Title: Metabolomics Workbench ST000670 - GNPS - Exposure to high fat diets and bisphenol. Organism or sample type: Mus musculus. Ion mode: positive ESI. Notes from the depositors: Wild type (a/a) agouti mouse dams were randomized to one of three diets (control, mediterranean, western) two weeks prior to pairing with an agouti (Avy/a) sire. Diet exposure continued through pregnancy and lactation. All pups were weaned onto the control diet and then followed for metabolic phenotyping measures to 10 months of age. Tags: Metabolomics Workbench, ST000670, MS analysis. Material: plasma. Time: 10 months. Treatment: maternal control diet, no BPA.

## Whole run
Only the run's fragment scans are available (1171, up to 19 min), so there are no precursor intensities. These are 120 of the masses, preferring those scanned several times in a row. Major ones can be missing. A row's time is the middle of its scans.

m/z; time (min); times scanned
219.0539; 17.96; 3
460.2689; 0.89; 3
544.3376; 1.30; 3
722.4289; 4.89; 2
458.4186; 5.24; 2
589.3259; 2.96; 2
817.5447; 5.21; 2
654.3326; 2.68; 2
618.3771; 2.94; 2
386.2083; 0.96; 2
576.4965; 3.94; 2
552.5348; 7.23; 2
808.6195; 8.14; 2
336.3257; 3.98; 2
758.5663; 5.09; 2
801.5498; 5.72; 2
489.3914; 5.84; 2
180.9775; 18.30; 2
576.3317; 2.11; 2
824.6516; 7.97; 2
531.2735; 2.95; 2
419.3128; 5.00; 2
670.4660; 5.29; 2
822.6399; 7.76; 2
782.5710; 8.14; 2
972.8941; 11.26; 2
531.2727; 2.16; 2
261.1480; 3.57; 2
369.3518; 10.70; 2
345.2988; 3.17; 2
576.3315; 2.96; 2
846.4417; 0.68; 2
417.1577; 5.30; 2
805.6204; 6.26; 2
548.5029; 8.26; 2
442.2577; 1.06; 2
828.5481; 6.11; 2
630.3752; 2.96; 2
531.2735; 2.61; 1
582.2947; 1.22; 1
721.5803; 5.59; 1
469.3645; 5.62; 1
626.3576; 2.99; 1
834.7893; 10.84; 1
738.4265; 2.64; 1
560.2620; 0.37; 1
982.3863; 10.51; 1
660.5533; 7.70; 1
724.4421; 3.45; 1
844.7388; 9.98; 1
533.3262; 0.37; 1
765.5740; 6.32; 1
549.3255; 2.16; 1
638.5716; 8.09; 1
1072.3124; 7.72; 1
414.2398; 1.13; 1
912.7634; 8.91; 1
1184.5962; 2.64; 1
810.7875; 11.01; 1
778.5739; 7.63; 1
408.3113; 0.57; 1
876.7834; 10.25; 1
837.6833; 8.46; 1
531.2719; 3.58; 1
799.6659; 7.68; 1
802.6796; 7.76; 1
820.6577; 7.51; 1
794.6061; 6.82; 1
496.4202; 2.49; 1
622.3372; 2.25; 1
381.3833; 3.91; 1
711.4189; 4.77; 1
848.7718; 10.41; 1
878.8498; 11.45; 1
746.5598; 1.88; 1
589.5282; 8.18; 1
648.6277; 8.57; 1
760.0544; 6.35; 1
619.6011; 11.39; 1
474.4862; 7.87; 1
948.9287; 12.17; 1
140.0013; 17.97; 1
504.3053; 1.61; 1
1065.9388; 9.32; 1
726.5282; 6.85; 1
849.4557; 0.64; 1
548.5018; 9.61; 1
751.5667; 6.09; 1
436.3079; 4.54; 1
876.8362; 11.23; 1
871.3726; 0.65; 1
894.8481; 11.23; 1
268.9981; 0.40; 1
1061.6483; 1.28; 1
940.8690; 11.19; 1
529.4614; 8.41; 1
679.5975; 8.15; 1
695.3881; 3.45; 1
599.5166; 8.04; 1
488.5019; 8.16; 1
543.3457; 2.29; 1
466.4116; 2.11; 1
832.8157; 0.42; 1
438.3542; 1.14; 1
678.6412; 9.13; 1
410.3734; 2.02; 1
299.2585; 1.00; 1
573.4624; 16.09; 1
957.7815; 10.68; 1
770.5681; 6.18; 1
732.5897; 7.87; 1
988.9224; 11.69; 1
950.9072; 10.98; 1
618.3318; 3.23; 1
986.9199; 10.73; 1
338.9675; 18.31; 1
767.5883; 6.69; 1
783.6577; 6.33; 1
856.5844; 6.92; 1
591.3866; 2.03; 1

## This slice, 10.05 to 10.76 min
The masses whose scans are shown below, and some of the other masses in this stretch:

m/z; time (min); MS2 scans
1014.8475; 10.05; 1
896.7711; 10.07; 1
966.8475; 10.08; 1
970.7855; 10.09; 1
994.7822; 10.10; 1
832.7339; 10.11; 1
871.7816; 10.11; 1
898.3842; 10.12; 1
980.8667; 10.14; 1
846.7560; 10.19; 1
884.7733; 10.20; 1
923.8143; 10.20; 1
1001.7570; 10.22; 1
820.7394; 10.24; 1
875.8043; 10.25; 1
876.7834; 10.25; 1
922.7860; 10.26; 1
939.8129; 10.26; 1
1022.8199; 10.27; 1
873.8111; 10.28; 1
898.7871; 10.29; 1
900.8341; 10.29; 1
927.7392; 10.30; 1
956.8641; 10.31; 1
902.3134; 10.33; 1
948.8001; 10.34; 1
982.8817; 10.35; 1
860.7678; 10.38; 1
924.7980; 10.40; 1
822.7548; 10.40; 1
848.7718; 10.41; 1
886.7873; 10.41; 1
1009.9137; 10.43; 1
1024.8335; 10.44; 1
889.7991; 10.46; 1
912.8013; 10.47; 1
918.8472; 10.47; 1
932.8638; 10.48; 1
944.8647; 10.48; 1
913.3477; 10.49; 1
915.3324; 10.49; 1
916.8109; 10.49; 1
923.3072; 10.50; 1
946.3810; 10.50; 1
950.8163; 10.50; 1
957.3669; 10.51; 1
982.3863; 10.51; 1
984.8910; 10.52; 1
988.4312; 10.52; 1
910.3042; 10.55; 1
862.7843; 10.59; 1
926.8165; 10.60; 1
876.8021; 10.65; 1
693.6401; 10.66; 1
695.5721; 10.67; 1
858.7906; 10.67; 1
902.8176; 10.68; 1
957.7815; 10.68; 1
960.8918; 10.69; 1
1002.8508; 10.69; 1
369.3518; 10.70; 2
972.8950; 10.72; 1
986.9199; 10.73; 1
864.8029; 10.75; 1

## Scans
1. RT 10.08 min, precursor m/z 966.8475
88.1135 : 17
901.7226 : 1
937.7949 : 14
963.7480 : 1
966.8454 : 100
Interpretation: Best ion formula, uncertain: C62H112NO6+. A better scan would help confirm this.

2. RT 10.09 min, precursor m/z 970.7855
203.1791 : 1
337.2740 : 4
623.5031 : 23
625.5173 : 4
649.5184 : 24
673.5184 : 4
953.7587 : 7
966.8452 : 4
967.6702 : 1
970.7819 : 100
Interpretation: Lipid: TG 60:11 (C63H100O6, [M+NH4]+).
Fragment ions:
  203.1791 C15H23+
  337.2740 C21H37O3+
  623.5031 C41H67O4+
  625.5173 C41H69O4+
  649.5184 C43H69O4+
  673.5184 C45H69O4+
  953.7587 C63H101O6+ (NH3 lost)
  970.7819 C63H104NO6+ precursor

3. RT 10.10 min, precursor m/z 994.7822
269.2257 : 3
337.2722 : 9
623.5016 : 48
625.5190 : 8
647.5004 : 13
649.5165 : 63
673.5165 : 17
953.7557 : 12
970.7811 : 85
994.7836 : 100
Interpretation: The ion is C65H104NO6+. (p = 0.93). Class: Glycerolipids.
Fragment ions:
  337.2722 C21H37O3+
  623.5016 C41H67O4+
  625.5190 C41H69O4+
  647.5004 C43H67O4+
  649.5165 C43H69O4+
  673.5165 C45H69O4+
  953.7557 C63H101O6+ (C2H3N lost)
  994.7836 C65H104NO6+ precursor

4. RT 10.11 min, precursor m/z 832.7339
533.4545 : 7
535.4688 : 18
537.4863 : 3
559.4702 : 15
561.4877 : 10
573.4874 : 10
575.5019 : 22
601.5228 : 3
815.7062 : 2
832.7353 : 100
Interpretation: Level 3: TG 49:3 | C52H94O6 | [M+NH4]+.
Fragment ions:
  533.4545 C34H61O4+
  535.4688 C34H63O4+
  537.4863 C34H65O4+
  559.4702 C36H63O4+
  561.4877 C36H65O4+
  573.4874 C37H65O4+
  575.5019 C37H67O4+
  832.7353 C52H98NO6+ precursor

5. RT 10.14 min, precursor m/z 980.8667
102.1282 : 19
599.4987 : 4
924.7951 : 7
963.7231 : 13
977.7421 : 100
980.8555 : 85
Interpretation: Best ion formula, uncertain: C63H114NO6+. A better scan would help confirm this.

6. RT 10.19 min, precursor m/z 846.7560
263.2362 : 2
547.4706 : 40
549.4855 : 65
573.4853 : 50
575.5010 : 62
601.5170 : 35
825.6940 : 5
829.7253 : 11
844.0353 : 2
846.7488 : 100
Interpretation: Lipid: TG 50:3 (C53H96O6, [M+NH4]+).
Fragment ions:
  547.4706 C35H63O4+
  549.4855 C35H65O4+
  573.4853 C37H65O4+
  575.5010 C37H67O4+
  601.5170 C39H69O4+
  829.7253 C53H97O6+ (NH3 lost)
  846.7488 C53H100NO6+ precursor

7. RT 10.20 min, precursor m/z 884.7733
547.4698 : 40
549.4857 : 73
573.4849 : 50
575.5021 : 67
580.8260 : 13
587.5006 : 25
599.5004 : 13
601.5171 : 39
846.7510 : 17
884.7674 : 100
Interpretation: The ion is C56H102NO6+. (p = 0.99). Class: Glycerolipids.
Fragment ions:
  547.4698 C35H63O4+
  549.4857 C35H65O4+
  573.4849 C37H65O4+
  575.5021 C37H67O4+
  587.5006 C38H67O4+
  599.5004 C39H67O4+
  601.5171 C39H69O4+
  846.7510 C53H100NO6+ (C3H2 lost)
  884.7674 C56H102NO6+ precursor

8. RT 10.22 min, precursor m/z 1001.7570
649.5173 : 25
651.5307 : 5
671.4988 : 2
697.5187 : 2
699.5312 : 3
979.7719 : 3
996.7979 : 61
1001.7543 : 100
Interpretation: Best ion formula, uncertain: C65H102NaO6+. Another ion of the same compound would help confirm this.

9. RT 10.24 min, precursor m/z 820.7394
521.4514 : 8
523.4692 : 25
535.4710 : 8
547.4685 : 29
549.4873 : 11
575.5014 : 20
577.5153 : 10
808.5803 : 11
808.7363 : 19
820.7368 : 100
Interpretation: The ion is C51H98NO6+. (p = 1.00). Class: Glycerolipids.
Fragment ions:
  523.4692 C33H63O4+
  535.4710 C34H63O4+
  547.4685 C35H63O4+
  549.4873 C35H65O4+
  575.5014 C37H67O4+
  577.5153 C37H69O4+
  820.7368 C51H98NO6+ precursor

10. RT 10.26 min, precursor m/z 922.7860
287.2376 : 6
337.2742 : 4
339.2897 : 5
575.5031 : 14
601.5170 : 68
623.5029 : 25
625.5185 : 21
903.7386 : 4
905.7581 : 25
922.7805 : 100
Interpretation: Level 3: TG 56:7 | C59H100O6 | [M+NH4]+.
Fragment ions:
  287.2376 C20H31O+
  337.2742 C21H37O3+
  339.2897 C21H39O3+
  575.5031 C37H67O4+
  601.5170 C39H69O4+
  623.5029 C41H67O4+
  625.5185 C41H69O4+
  905.7581 C59H101O6+ (NH3 lost)
  922.7805 C59H104NO6+ precursor

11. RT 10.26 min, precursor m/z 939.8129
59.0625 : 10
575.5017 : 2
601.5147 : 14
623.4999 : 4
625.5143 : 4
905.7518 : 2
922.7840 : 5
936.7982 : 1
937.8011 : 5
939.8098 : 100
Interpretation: The ion is C59H107N2O6+. Another ion of the same compound would help confirm this. (p = 0.93).
Fragment ions:
  625.5143 C36H69N2O6+
  922.7840 C59H104NO6+ (NH3 lost)
  939.8098 C59H107N2O6+ precursor

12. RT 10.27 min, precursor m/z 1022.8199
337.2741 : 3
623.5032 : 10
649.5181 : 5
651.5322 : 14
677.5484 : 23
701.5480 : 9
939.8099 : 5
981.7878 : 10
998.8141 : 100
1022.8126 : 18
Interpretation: Best ion formula, uncertain: C67H108NO6+. A better scan would help confirm this.

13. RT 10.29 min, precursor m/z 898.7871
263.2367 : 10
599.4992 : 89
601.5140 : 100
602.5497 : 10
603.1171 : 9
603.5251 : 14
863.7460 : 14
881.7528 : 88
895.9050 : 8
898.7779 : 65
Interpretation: Level 3: TG 54:5 | C57H100O6 | [M+NH4]+.
Fragment ions:
  263.2367 C18H31O+
  599.4992 C39H67O4+
  602.5497 C39H72NO3+
  603.5251 C38H69NO4+•
  863.7460 C57H99O5+ (H2O + NH3 lost)
  898.7779 C57H104NO6+ precursor

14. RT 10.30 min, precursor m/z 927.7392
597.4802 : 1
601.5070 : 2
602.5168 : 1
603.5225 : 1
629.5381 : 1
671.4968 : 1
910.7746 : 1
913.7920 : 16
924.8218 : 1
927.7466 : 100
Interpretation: Elutes with scan 10, and together they fit one molecule, C59H100O6, as [M+NH4]+ there and [M+Na]+ here. That would make the ion C59H100NaO6+.

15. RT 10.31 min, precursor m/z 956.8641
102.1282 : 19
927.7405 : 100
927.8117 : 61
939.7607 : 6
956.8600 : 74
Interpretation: Best ion formula, uncertain: C61H114NO6+. Some main peaks are unassigned, so the spectrum may be mixed.

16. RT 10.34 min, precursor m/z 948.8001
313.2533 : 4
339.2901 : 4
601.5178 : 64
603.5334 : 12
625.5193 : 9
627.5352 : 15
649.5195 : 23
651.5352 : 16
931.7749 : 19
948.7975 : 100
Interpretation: triacylglycerol; TG 58:8; C61H102O6; [M+NH4]+. Sum composition; the individual chains are not resolved.
Fragment ions:
  313.2533 C22H33O+
  339.2901 C21H39O3+
  601.5178 C39H69O4+
  603.5334 C39H71O4+
  625.5193 C41H69O4+
  627.5352 C41H71O4+
  649.5195 C43H69O4+
  651.5352 C43H71O4+
  931.7749 C61H103O6+ (NH3 lost)
  948.7975 C61H106NO6+ precursor

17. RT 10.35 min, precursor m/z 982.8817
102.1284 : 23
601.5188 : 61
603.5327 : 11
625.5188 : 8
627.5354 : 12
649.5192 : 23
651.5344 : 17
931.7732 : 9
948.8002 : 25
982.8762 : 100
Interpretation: The ion is C63H116NO6+. (p = 0.93). Class: Glycerolipids.
Fragment ions:
  601.5188 C39H69O4+
  603.5327 C39H71O4+
  625.5188 C41H69O4+
  627.5354 C41H71O4+
  982.8762 C63H116NO6+ precursor

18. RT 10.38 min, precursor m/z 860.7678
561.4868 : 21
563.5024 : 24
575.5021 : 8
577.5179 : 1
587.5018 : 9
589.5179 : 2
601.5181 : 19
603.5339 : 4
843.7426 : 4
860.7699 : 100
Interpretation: Lipid: TG 51:3 (C54H98O6, [M+NH4]+). Only the total of carbons and double bonds is known.
Fragment ions:
  561.4868 C36H65O4+
  563.5024 C36H67O4+
  575.5021 C37H67O4+
  577.5179 C37H69O4+
  587.5018 C38H67O4+
  589.5179 C38H69O4+
  601.5181 C39H69O4+
  603.5339 C39H71O4+
  843.7426 C54H99O6+ (NH3 lost)
  860.7699 C54H102NO6+ precursor

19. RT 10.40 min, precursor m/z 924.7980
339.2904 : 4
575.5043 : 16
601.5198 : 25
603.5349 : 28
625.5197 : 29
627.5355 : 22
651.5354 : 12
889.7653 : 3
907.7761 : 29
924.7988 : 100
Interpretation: [M+NH4]+ of TG 56:6, C59H102O6 (rule-based lipid annotation).
Fragment ions:
  339.2904 C21H39O3+
  575.5043 C37H67O4+
  601.5198 C39H69O4+
  603.5349 C39H71O4+
  625.5197 C41H69O4+
  627.5355 C41H71O4+
  651.5354 C43H71O4+
  889.7653 C59H101O5+ (H2O + NH3 lost)
  907.7761 C59H103O6+ (NH3 lost)
  924.7988 C59H106NO6+ precursor

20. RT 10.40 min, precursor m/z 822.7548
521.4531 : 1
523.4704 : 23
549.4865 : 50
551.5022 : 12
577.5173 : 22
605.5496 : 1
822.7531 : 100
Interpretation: triacylglycerol; TG 48:1; C51H96O6; [M+NH4]+.
Fragment ions:
  523.4704 C33H63O4+
  549.4865 C35H65O4+
  551.5022 C35H67O4+
  577.5173 C37H69O4+
  822.7531 C51H100NO6+ precursor

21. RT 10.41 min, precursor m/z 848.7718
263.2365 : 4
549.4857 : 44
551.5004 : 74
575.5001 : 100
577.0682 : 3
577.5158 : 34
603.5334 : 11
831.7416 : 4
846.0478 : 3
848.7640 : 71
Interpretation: Level 3: TG 50:2 | C53H98O6 | [M+NH4]+.
Fragment ions:
  263.2365 C18H31O+
  549.4857 C35H65O4+
  551.5004 C35H67O4+
  575.5001 C37H67O4+
  577.5158 C37H69O4+
  603.5334 C39H71O4+
  831.7416 C53H99O6+ (NH3 lost)
  848.7640 C53H102NO6+ precursor

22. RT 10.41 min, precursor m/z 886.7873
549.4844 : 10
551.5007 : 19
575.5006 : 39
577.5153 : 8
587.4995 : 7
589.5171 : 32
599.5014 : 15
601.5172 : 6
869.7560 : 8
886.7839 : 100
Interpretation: triacylglycerol; TG 53:4; C56H100O6; [M+NH4]+.
Fragment ions:
  549.4844 C35H65O4+
  551.5007 C35H67O4+
  575.5006 C37H67O4+
  577.5153 C37H69O4+
  587.4995 C38H67O4+
  589.5171 C38H69O4+
  599.5014 C39H67O4+
  601.5172 C39H69O4+
  869.7560 C56H101O6+ (NH3 lost)
  886.7839 C56H104NO6+ precursor

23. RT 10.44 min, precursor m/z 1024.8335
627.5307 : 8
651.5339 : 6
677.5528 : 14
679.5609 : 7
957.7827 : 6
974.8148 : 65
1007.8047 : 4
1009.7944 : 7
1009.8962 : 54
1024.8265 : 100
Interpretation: Best ion formula, uncertain: C67H110NO6+. (p = 0.86).
Fragment ions:
  627.5307 C41H71O4+
  651.5339 C43H71O4+
  974.8148 C63H108NO6+ (C4H2 lost)
  1007.8047 C67H107O6+ (NH3 lost)
  1024.8265 C67H110NO6+ precursor

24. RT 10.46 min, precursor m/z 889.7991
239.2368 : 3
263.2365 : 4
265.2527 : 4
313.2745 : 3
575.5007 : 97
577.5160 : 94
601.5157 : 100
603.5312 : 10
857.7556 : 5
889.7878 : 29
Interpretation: Best ion formula, uncertain: C56H106NO6+.

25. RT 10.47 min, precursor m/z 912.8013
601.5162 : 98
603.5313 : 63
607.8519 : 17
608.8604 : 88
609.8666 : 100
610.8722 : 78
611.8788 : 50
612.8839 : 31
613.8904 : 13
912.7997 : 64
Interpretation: The ion is C58H106NO6+. A better scan would help confirm this. Some main peaks are unassigned, so the spectrum may be mixed.

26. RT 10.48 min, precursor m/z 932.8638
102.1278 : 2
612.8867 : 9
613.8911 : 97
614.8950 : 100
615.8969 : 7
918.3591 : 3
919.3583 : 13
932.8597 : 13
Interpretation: Best ion formula, uncertain: C59H114NO6+. A better scan would help confirm this. Some main peaks are unassigned, so the spectrum may be mixed.

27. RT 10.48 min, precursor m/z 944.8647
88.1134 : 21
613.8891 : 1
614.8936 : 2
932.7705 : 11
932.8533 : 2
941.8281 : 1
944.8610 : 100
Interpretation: Best ion formula, uncertain: C60H114NO6+.

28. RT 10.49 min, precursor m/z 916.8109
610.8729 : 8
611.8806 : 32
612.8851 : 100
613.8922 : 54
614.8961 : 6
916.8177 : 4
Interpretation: Best ion formula, uncertain: C58H108NO6+. What was isolated is the M+2 isotope of that ion.

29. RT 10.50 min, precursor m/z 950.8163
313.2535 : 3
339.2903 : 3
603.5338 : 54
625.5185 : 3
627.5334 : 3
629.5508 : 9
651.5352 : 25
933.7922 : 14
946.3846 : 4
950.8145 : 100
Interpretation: triacylglycerol; TG 58:7; C61H104O6; [M+NH4]+.
Fragment ions:
  313.2535 C22H33O+
  339.2903 C21H39O3+
  603.5338 C39H71O4+
  625.5185 C41H69O4+
  627.5334 C41H71O4+
  629.5508 C41H73O4+
  651.5352 C43H71O4+
  933.7922 C61H105O6+ (NH3 lost)
  950.8145 C61H108NO6+ precursor

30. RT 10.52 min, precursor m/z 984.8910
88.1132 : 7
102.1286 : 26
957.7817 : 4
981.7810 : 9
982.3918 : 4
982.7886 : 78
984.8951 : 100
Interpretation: Best ion formula, uncertain: C63H118NO6+.

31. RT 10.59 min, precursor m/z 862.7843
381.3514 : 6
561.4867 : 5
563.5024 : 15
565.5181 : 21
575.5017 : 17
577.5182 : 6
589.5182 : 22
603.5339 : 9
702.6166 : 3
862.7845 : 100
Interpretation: Level 3: TG 51:2 | C54H100O6 | [M+NH4]+.
Fragment ions:
  381.3514 C28H45+
  561.4867 C36H65O4+
  563.5024 C36H67O4+
  565.5181 C36H69O4+
  575.5017 C37H67O4+
  577.5182 C37H69O4+
  589.5182 C38H69O4+
  603.5339 C39H71O4+
  702.6166 C45H82O5+•
  862.7845 C54H104NO6+ precursor

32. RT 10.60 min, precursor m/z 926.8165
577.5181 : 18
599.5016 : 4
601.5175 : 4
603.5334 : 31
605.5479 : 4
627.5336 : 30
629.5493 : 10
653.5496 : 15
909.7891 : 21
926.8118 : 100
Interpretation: [M+NH4]+ of TG 56:5, C59H104O6 (rule-based lipid annotation).
Fragment ions:
  577.5181 C37H69O4+
  599.5016 C39H67O4+
  601.5175 C39H69O4+
  603.5334 C39H71O4+
  605.5479 C39H73O4+
  627.5336 C41H71O4+
  629.5493 C41H73O4+
  653.5496 C43H73O4+
  909.7891 C59H105O6+ (NH3 lost)
  926.8118 C59H108NO6+ precursor

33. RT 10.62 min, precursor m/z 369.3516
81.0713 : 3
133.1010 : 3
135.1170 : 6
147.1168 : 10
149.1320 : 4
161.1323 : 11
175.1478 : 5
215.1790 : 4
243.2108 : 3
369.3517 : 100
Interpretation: The ion is C27H45+. (p = 1.00). Class: Steroids and steroid derivatives.
Fragment ions:
  133.1010 C10H13+
  135.1170 C10H15+
  147.1168 C11H15+
  149.1320 C11H17+
  161.1323 C12H17+
  175.1478 C13H19+ (C14H26 lost)
  215.1790 C16H23+ (C11H22 lost)
  243.2108 C18H27+ (C9H18 lost)
  369.3517 C27H45+ precursor

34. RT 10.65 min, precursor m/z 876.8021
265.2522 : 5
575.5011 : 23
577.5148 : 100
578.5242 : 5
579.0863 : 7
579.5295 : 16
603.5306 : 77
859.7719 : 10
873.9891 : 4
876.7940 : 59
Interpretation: Lipid: TG 52:2 (C55H102O6, [M+NH4]+).
Fragment ions:
  265.2522 C18H33O+
  575.5011 C37H67O4+
  603.5306 C39H71O4+
  859.7719 C55H103O6+ (NH3 lost)
  876.7940 C55H106NO6+ precursor

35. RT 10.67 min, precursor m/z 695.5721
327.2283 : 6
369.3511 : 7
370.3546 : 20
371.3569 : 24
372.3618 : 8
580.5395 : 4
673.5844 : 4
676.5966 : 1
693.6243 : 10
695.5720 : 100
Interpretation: Best ion formula, uncertain: C47H76NaO2+.

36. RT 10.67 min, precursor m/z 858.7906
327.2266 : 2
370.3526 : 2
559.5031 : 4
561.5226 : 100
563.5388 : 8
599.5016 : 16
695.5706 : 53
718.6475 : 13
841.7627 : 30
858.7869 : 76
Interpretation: Best ion formula, uncertain: C55H104NO5+.
Fragment ions:
  561.5226 C37H69O3+
  563.5388 C37H71O3+
  718.6475 C46H86O5+•
  841.7627 C55H101O5+ (NH3 lost)
  858.7869 C55H104NO5+ precursor

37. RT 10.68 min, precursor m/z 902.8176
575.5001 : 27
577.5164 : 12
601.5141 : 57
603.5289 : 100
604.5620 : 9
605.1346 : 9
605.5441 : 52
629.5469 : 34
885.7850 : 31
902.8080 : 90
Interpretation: Lipid: TG 54:3 (C57H104O6, [M+NH4]+).
Fragment ions:
  575.5001 C37H67O4+
  577.5164 C37H69O4+
  604.5620 C39H74NO3+
  629.5469 C41H73O4+
  885.7850 C57H105O6+ (NH3 lost)
  902.8080 C57H108NO6+ precursor

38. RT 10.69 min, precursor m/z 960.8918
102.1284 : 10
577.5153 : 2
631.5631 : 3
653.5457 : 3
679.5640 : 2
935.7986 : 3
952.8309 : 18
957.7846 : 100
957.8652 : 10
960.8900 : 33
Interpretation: The ion is C61H118NO6+. A better scan would help confirm this. Some main peaks are unassigned, so the spectrum may be mixed.

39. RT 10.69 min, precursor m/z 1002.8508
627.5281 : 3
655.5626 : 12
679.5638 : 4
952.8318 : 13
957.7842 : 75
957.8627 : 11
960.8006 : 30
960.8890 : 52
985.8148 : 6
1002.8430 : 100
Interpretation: The ion is C65H112NO6+. (p = 0.91).
Fragment ions:
  655.5626 C43H75O4+
  679.5638 C45H75O4+
  952.8318 C61H110NO6+ (C4H2 lost)
  957.7842 C63H105O6+ (C2H7N lost)
  960.8006 C62H106NO6+ (C3H6 lost)
  985.8148 C65H109O6+ (NH3 lost)
  1002.8430 C65H112NO6+ precursor

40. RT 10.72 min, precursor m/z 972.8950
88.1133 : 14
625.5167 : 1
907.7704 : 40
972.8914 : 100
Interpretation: Best ion formula, uncertain: C62H118NO6+. A better scan would help confirm this.

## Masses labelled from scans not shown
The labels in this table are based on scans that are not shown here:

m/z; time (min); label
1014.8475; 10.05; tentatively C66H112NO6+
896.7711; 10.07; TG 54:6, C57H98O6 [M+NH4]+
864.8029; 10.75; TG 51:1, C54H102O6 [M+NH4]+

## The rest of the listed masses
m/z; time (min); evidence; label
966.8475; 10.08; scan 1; tentatively C62H112NO6+
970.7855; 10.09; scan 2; TG 60:11, C63H100O6 [M+NH4]+
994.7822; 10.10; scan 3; C65H104NO6+
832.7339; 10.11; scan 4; TG 49:3, C52H94O6 [M+NH4]+
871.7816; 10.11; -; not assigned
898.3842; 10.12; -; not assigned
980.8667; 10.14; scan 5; tentatively C63H114NO6+
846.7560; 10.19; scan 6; TG 50:3, C53H96O6 [M+NH4]+
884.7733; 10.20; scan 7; C56H102NO6+
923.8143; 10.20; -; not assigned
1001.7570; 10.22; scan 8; tentatively C65H102NaO6+
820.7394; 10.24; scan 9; C51H98NO6+
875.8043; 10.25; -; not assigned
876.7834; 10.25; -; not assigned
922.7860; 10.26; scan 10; TG 56:7, C59H100O6 [M+NH4]+
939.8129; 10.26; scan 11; probably C59H107N2O6+
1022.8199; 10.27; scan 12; tentatively C67H108NO6+
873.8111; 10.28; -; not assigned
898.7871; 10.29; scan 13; TG 54:5, C57H100O6 [M+NH4]+
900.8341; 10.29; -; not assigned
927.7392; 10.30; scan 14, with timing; probably [M+Na]+ of the molecule that gives 922.7860 (TG 56:7)
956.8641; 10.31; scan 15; tentatively C61H114NO6+ (the spectrum may be mixed)
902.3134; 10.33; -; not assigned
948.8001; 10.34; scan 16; TG 58:8, C61H102O6 [M+NH4]+
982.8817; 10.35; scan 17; C63H116NO6+
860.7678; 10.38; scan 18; TG 51:3, C54H98O6 [M+NH4]+
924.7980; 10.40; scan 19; TG 56:6, C59H102O6 [M+NH4]+
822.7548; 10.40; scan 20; TG 48:1, C51H96O6 [M+NH4]+
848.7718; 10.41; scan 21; TG 50:2, C53H98O6 [M+NH4]+
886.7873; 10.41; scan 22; TG 53:4, C56H100O6 [M+NH4]+
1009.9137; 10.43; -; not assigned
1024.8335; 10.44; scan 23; tentatively C67H110NO6+
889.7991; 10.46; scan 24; perhaps an isotope peak of C56H106NO6+
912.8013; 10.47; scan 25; probably C58H106NO6+ (the spectrum may be mixed)
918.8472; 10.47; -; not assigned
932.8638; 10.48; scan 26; tentatively C59H114NO6+ (the spectrum may be mixed)
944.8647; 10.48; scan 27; tentatively C60H114NO6+
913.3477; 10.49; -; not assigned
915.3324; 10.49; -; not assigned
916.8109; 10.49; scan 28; perhaps an isotope peak of C58H108NO6+
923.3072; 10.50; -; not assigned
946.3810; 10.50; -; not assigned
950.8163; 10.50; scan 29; TG 58:7, C61H104O6 [M+NH4]+
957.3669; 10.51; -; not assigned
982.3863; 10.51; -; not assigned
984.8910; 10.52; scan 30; tentatively C63H118NO6+
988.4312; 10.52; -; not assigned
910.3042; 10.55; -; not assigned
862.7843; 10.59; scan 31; TG 51:2, C54H100O6 [M+NH4]+
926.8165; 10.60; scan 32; TG 56:5, C59H104O6 [M+NH4]+
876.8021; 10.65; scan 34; TG 52:2, C55H102O6 [M+NH4]+
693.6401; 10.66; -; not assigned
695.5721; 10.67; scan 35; tentatively C47H76NaO2+
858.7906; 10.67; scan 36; tentatively C55H104NO5+
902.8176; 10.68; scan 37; TG 54:3, C57H104O6 [M+NH4]+
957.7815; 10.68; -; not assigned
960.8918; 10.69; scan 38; probably C61H118NO6+ (the spectrum may be mixed)
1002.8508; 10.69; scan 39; C65H112NO6+
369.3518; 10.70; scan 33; C27H45+
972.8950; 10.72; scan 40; tentatively C62H118NO6+
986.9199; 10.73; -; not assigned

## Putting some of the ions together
- At 10.26 min, 2 masses probably come from one molecule, TG 56:7 (C59H100O6): 922.7860 [M+NH4]+ and 927.7392 [M+Na]+.